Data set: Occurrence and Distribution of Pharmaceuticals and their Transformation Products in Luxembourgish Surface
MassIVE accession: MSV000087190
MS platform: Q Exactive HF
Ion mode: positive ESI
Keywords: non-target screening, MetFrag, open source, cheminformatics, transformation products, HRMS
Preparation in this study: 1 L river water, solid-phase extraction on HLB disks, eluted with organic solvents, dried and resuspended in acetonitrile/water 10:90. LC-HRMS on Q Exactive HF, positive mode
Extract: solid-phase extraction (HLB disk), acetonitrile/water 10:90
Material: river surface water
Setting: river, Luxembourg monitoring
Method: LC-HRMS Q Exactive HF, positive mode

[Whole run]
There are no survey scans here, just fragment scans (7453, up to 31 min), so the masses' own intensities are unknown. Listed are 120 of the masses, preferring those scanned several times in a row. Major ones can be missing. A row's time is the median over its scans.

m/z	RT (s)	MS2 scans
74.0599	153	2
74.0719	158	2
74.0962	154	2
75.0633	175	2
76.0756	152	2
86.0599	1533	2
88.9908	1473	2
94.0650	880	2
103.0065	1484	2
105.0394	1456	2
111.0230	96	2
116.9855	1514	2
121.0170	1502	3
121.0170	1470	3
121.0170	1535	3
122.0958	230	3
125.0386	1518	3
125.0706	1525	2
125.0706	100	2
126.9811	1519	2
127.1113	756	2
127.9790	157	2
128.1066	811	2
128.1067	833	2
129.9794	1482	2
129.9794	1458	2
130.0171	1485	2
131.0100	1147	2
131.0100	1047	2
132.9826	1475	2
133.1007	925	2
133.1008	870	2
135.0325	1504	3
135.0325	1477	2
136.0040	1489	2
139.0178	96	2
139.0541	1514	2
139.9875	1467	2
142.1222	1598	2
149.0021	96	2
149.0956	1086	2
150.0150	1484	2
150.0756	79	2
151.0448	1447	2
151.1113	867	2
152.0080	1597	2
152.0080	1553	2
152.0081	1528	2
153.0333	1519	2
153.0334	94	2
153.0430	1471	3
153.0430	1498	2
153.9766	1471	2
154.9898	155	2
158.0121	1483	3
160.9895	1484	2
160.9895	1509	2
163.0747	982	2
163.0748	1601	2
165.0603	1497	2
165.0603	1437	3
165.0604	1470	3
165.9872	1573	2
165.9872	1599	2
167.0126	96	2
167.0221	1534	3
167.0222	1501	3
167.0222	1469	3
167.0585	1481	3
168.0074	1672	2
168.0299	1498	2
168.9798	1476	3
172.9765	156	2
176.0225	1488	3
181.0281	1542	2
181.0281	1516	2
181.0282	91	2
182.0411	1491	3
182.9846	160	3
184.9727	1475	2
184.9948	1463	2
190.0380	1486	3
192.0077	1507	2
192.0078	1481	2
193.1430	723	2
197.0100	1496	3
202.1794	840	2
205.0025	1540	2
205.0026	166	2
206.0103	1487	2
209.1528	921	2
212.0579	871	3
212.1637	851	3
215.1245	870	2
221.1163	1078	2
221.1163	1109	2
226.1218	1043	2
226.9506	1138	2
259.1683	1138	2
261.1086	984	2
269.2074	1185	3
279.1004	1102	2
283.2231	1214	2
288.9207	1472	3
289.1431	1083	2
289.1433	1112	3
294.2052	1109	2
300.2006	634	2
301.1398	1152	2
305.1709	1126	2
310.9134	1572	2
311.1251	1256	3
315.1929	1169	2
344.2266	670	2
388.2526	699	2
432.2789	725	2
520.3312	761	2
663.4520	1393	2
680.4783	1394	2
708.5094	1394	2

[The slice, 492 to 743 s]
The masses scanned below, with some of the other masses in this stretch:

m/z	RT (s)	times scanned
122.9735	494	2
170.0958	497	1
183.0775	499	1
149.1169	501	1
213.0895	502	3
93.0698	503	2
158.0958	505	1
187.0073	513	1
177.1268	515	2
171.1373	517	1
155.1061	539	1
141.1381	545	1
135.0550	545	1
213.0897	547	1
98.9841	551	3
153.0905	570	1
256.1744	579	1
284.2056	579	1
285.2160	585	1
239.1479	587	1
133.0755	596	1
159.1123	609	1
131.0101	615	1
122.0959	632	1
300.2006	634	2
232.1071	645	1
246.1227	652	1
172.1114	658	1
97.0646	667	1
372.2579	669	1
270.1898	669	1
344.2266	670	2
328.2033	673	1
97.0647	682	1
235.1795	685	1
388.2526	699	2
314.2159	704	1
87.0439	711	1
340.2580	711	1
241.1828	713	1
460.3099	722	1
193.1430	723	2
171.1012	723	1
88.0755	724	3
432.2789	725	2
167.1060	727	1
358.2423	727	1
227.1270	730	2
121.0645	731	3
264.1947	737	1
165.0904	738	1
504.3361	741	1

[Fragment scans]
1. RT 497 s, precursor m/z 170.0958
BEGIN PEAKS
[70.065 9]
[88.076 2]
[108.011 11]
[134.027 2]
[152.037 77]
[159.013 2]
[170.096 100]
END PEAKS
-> Reads as calcium adduct ion (CaC6H16N3+).

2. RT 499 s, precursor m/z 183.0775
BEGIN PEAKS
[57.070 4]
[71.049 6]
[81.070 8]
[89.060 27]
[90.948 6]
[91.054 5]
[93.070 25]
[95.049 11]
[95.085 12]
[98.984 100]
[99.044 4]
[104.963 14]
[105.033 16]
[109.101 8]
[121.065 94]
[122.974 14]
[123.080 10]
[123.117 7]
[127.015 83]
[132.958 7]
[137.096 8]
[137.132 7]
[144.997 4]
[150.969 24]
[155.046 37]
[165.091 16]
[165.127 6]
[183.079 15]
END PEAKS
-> [M+H]+ of C6H15O4P; a weak lead is Triethyl phosphate, CCOP(=O)(OCC)OCC or something close to it.

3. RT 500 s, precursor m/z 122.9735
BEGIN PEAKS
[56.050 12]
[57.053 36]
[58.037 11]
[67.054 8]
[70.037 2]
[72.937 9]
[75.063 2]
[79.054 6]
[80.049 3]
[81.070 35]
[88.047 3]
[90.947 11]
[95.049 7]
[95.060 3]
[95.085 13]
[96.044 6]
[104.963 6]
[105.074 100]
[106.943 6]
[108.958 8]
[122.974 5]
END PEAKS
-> Neutral losses: CH4O to 90.947.

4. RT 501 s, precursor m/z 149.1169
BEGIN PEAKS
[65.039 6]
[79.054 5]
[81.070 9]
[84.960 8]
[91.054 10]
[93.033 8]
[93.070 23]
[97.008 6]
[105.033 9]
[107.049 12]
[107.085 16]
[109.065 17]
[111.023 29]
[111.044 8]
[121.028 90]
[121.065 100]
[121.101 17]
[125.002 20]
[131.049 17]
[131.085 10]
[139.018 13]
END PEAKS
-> Unknown.

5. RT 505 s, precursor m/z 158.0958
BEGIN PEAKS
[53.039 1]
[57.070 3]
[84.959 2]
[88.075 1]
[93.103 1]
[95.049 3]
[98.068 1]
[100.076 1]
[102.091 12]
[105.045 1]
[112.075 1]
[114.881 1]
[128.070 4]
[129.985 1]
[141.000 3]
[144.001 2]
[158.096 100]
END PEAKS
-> Fragments with one fitting formula: 57.070 C4H9+, 53.039 C4H5+.

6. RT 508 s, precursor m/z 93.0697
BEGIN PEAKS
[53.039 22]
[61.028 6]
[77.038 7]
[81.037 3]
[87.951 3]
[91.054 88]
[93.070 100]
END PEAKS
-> The ion is C7H9+.

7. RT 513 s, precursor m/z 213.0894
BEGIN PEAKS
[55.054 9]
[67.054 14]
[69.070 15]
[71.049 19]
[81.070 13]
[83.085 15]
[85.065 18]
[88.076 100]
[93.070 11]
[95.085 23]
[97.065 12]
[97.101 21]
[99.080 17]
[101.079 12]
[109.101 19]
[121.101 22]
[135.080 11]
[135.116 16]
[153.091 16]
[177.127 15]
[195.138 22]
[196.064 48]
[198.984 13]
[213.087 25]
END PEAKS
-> Tentative formulas, best first: C6H17N2O4S+, score 0.18. Neutral losses: NH3 to 196.064. Fragments with one fitting formula: 135.116 C10H15+, 135.080 C9H11O+, 121.101 C9H13+, 109.101 C8H13+, 99.080 C6H11O+, 97.065 C6H9O+, 95.085 C7H11+, 93.070 C7H9+, 88.076 C4H10NO+, 85.065 C5H9O+, 83.085 C6H11+, 81.070 C6H9+, 71.049 C4H7O+, 69.070 C5H9+, 67.054 C5H7+, 55.054 C4H7+.

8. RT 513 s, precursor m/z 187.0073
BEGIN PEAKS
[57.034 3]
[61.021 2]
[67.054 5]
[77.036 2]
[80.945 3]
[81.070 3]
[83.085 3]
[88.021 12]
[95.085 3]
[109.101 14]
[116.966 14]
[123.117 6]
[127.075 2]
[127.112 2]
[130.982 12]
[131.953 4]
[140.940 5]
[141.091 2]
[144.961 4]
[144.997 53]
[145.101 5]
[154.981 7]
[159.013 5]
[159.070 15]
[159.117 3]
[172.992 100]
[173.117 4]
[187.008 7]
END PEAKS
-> Neutral losses: C2H2O to 144.997.

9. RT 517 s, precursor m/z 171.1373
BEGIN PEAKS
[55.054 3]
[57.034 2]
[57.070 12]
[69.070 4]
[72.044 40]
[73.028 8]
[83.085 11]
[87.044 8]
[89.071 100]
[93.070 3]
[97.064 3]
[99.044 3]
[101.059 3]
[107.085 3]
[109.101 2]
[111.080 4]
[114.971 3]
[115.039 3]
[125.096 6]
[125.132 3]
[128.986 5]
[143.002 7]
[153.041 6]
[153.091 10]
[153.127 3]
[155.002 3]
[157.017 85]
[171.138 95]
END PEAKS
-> C10H19O2+; most likely C10H18O2 as [M+H]+. No structure assigned.

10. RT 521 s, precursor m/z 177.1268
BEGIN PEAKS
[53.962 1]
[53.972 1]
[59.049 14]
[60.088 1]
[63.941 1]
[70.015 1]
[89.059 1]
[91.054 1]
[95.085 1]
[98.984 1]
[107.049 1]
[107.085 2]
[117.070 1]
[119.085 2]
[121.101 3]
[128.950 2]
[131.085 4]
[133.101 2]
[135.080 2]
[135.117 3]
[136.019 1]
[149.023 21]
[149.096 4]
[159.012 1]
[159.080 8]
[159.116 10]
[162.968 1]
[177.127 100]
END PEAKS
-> The ion is C12H17O+.
Annotated peaks:
  m/z 177.127 C12H17O+ (precursor)
  m/z 159.116 C12H15+ (loss of H2O)
  m/z 149.096 C10H13O+ (loss of C2H4)
  m/z 135.117 C10H15+ (loss of C2H2O)
  m/z 135.080 C9H11O+ (loss of C3H6)
  m/z 133.101 C10H13+ (loss of C2H4O)
  m/z 131.085 C10H11+ (loss of C2H6O)
  m/z 121.101 C9H13+ (loss of C3H4O)
  m/z 119.085 C9H11+ (loss of C3H6O)
  m/z 117.070 C9H9+ (loss of C3H8O)
  m/z 107.085 C8H11+ (loss of C4H6O)
  m/z 107.049 C7H7O+ (loss of C5H10)
  m/z 95.085 C7H11+ (loss of C5H6O)
  m/z 91.054 C7H7+ (loss of C5H10O)
  m/z 59.049 C3H7O+ (loss of C9H10)

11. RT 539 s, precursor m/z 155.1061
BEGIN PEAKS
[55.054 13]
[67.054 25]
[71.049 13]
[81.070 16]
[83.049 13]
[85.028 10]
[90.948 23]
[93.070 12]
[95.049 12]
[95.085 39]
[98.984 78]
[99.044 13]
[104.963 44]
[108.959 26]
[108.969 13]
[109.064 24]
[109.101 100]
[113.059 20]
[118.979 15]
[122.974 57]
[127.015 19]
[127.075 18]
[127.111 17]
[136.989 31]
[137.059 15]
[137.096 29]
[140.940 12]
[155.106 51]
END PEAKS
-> C9H15O2+; most likely C9H14O2 as [M+H]+. No structure assigned.
Annotated peaks:
  m/z 155.106 C9H15O2+ (precursor)
  m/z 137.096 C9H13O+ (loss of H2O)
  m/z 127.111 C8H15O+ (loss of CO)
  m/z 127.075 C7H11O2+ (loss of C2H4)
  m/z 113.059 C6H9O2+ (loss of C3H6)
  m/z 109.101 C8H13+ (loss of CH2O2)
  m/z 109.064 C7H9O+ (loss of C2H6O)
  m/z 99.044 C5H7O2+ (loss of C4H8)
  m/z 95.085 C7H11+ (loss of C2H4O2)
  m/z 95.049 C6H7O+ (loss of C3H8O)
  m/z 93.070 C7H9+ (loss of C2H6O2)
  m/z 85.028 C4H5O2+ (loss of C5H10)
  m/z 83.049 C5H7O+ (loss of C4H8O)
  m/z 81.070 C6H9+ (loss of C3H6O2)
  m/z 71.049 C4H7O+ (loss of C5H8O)
  m/z 67.054 C5H7+ (loss of C4H8O2)
  m/z 55.054 C4H7+ (loss of C5H8O2)

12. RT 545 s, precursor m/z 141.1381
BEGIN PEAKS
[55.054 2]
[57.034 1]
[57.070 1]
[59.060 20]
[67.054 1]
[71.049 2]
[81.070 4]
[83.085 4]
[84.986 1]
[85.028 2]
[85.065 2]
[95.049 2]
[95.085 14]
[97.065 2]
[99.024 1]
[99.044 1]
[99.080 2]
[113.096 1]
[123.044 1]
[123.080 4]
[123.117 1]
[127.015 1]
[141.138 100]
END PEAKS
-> C8H17N2+; most likely C8H16N2 as [M+H]+. No structure assigned. Likely class: Organonitrogen compounds.
Chance of each structure for C8H16N2 [M+H]+:
  N'-cyclohexylethanimidamide, CC(N)=NC1CCCCC1 (13%)
  something else (87%)
Annotated peaks:
  m/z 141.138 C8H17N2+ (precursor)
  m/z 95.085 C7H11+ (loss of CH6N2)
  m/z 83.085 C6H11+ (loss of C2H6N2)
  m/z 81.070 C6H9+ (loss of C2H8N2)
  m/z 67.054 C5H7+ (loss of C3H10N2)
  m/z 59.060 C2H7N2+ (loss of C6H10)
  m/z 57.070 C4H9+ (loss of C4H8N2)
  m/z 55.054 C4H7+ (loss of C4H10N2)

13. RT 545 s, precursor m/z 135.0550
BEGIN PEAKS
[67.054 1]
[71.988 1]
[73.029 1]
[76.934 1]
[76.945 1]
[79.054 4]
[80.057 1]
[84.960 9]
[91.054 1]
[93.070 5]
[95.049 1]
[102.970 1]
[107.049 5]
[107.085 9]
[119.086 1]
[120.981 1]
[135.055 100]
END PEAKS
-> The ion is C7H7N2O+. A better scan would help confirm this.

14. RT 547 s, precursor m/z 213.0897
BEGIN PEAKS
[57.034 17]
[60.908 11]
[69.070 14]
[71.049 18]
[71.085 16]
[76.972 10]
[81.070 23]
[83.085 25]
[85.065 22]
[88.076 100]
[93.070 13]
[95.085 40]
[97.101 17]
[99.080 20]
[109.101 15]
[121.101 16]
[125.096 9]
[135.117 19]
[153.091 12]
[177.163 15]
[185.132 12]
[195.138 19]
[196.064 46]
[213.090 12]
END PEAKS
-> Neutral losses: NH3 to 196.064. Fragments with one fitting formula: 135.117 C10H15+, 125.096 C8H13O+, 121.101 C9H13+, 109.101 C8H13+, 99.080 C6H11O+, 95.085 C7H11+, 93.070 C7H9+, 88.076 C4H10NO+, 85.065 C5H9O+, 83.085 C6H11+, 81.070 C6H9+, 71.085 C5H11+, 71.049 C4H7O+, 69.070 C5H9+, 57.034 C3H5O+.

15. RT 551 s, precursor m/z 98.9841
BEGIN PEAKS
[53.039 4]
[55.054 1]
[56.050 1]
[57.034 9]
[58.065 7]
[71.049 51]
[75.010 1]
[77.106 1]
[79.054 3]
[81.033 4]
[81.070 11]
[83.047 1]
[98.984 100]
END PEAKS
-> Not annotated.

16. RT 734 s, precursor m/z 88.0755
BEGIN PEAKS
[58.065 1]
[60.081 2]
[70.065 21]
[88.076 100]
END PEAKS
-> C4H10NO+; most likely C4H9NO as [M+H]+. No structure assigned.
Chance of each structure for C4H9NO [M+H]+:
  2-(1-Aziridinyl)ethanol, OCCN1CC1 (18%)
  3-ethylaziridin-2-ol, CCC1NC1O (12%)
  3-aminobut-3-en-2-ol, C=C(N)C(C)O (8%)
  something else (62%)
Annotated peaks:
  m/z 88.076 C4H10NO+ (precursor)
  m/z 70.065 C4H8N+ (loss of H2O)
  m/z 60.081 C3H10N+ (loss of CO)

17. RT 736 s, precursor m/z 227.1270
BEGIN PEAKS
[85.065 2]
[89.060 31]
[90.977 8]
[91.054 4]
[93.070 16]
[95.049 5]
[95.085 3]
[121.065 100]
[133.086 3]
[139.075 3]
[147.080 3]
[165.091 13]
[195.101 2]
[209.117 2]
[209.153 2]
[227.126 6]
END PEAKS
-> Ion formula probably C12H19O4+.
Annotated peaks:
  m/z 227.126 C12H19O4+ (precursor)
  m/z 165.091 C10H13O2+ (loss of C2H6O2)
  m/z 121.065 C8H9O+ (loss of C4H10O3)
  m/z 95.049 C6H7O+ (loss of C6H12O3)
  m/z 93.070 C7H9+ (loss of C5H10O4)
  m/z 89.060 C4H9O2+ (loss of C8H10O2)

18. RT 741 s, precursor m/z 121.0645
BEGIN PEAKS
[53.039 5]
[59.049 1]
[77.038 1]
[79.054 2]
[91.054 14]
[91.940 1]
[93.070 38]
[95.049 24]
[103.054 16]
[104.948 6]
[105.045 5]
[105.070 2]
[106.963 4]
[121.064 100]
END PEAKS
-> The ion is C8H9O+.
Annotated peaks:
  m/z 121.064 C8H9O+ (precursor)
  m/z 103.054 C8H7+ (loss of H2O)
  m/z 95.049 C6H7O+ (loss of C2H2)
  m/z 93.070 C7H9+ (loss of CO)
  m/z 91.054 C7H7+ (loss of CH2O)
  m/z 79.054 C6H7+ (loss of C2H2O)
  m/z 53.039 C4H5+ (loss of C4H4O)

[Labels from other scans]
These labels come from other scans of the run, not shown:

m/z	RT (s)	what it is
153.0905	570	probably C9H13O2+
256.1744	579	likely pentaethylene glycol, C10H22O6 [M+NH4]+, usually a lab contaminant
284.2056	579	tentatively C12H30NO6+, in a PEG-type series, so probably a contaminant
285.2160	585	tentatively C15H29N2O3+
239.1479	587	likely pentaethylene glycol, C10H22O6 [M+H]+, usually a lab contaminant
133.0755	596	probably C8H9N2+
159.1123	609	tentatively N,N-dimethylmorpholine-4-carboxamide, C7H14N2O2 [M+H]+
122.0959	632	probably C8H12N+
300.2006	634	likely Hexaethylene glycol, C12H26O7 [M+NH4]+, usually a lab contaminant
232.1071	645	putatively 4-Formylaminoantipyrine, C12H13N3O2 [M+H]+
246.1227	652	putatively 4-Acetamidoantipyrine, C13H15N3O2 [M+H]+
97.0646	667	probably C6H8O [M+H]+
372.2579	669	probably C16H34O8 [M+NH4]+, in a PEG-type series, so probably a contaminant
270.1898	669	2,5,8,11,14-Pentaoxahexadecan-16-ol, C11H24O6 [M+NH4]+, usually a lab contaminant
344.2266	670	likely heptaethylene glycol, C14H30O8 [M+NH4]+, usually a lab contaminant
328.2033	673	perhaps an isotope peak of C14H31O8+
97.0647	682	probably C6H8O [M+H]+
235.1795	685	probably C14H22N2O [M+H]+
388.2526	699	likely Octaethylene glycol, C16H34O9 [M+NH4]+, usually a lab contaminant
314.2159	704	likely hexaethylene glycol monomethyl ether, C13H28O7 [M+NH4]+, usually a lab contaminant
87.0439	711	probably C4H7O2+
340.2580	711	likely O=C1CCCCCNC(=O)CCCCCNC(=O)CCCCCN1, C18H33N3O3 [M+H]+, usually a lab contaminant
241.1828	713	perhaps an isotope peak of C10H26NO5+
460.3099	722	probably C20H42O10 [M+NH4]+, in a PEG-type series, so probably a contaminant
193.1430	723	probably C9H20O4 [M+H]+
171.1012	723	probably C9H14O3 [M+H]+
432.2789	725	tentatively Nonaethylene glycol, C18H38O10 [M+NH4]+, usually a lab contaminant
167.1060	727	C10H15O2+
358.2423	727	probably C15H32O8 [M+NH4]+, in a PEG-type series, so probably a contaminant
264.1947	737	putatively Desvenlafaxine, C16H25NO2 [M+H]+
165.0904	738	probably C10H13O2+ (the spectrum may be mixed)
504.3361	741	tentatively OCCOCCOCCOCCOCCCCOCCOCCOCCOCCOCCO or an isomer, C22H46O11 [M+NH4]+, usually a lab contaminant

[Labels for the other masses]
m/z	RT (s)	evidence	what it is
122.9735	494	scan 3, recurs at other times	unlabelled (perhaps background, or a peak's tail)
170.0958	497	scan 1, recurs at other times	probably a calcium adduct ion (perhaps background, or a peak's tail)
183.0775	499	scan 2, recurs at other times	tentatively Triethyl phosphate or an isomer, C6H15O4P [M+H]+, usually a lab contaminant (perhaps background, or a peak's tail)
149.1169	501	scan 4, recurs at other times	unlabelled (perhaps background, or a peak's tail)
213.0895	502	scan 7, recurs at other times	unlabelled (perhaps background, or a peak's tail)
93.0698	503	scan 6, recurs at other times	probably C7H9+ (perhaps background, or a peak's tail)
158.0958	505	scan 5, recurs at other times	unlabelled (perhaps background, or a peak's tail)
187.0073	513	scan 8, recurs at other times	unlabelled (perhaps background, or a peak's tail)
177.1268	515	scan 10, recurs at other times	C12H17O+ (perhaps background, or a peak's tail)
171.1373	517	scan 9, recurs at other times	probably C10H18O2 [M+H]+ (perhaps background, or a peak's tail)
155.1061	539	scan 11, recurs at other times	probably C9H14O2 [M+H]+ (perhaps background, or a peak's tail)
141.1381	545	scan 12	probably C8H16N2 [M+H]+
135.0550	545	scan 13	probably C7H7N2O+
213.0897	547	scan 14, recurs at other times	unlabelled (perhaps background, or a peak's tail)
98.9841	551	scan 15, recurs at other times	unlabelled (perhaps background, or a peak's tail)
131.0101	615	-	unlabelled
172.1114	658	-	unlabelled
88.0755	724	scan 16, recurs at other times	probably C4H9NO [M+H]+ (perhaps background, or a peak's tail)
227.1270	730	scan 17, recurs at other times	tentatively C12H19O4+ (perhaps background, or a peak's tail)
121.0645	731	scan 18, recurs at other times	C8H9O+ (perhaps background, or a peak's tail)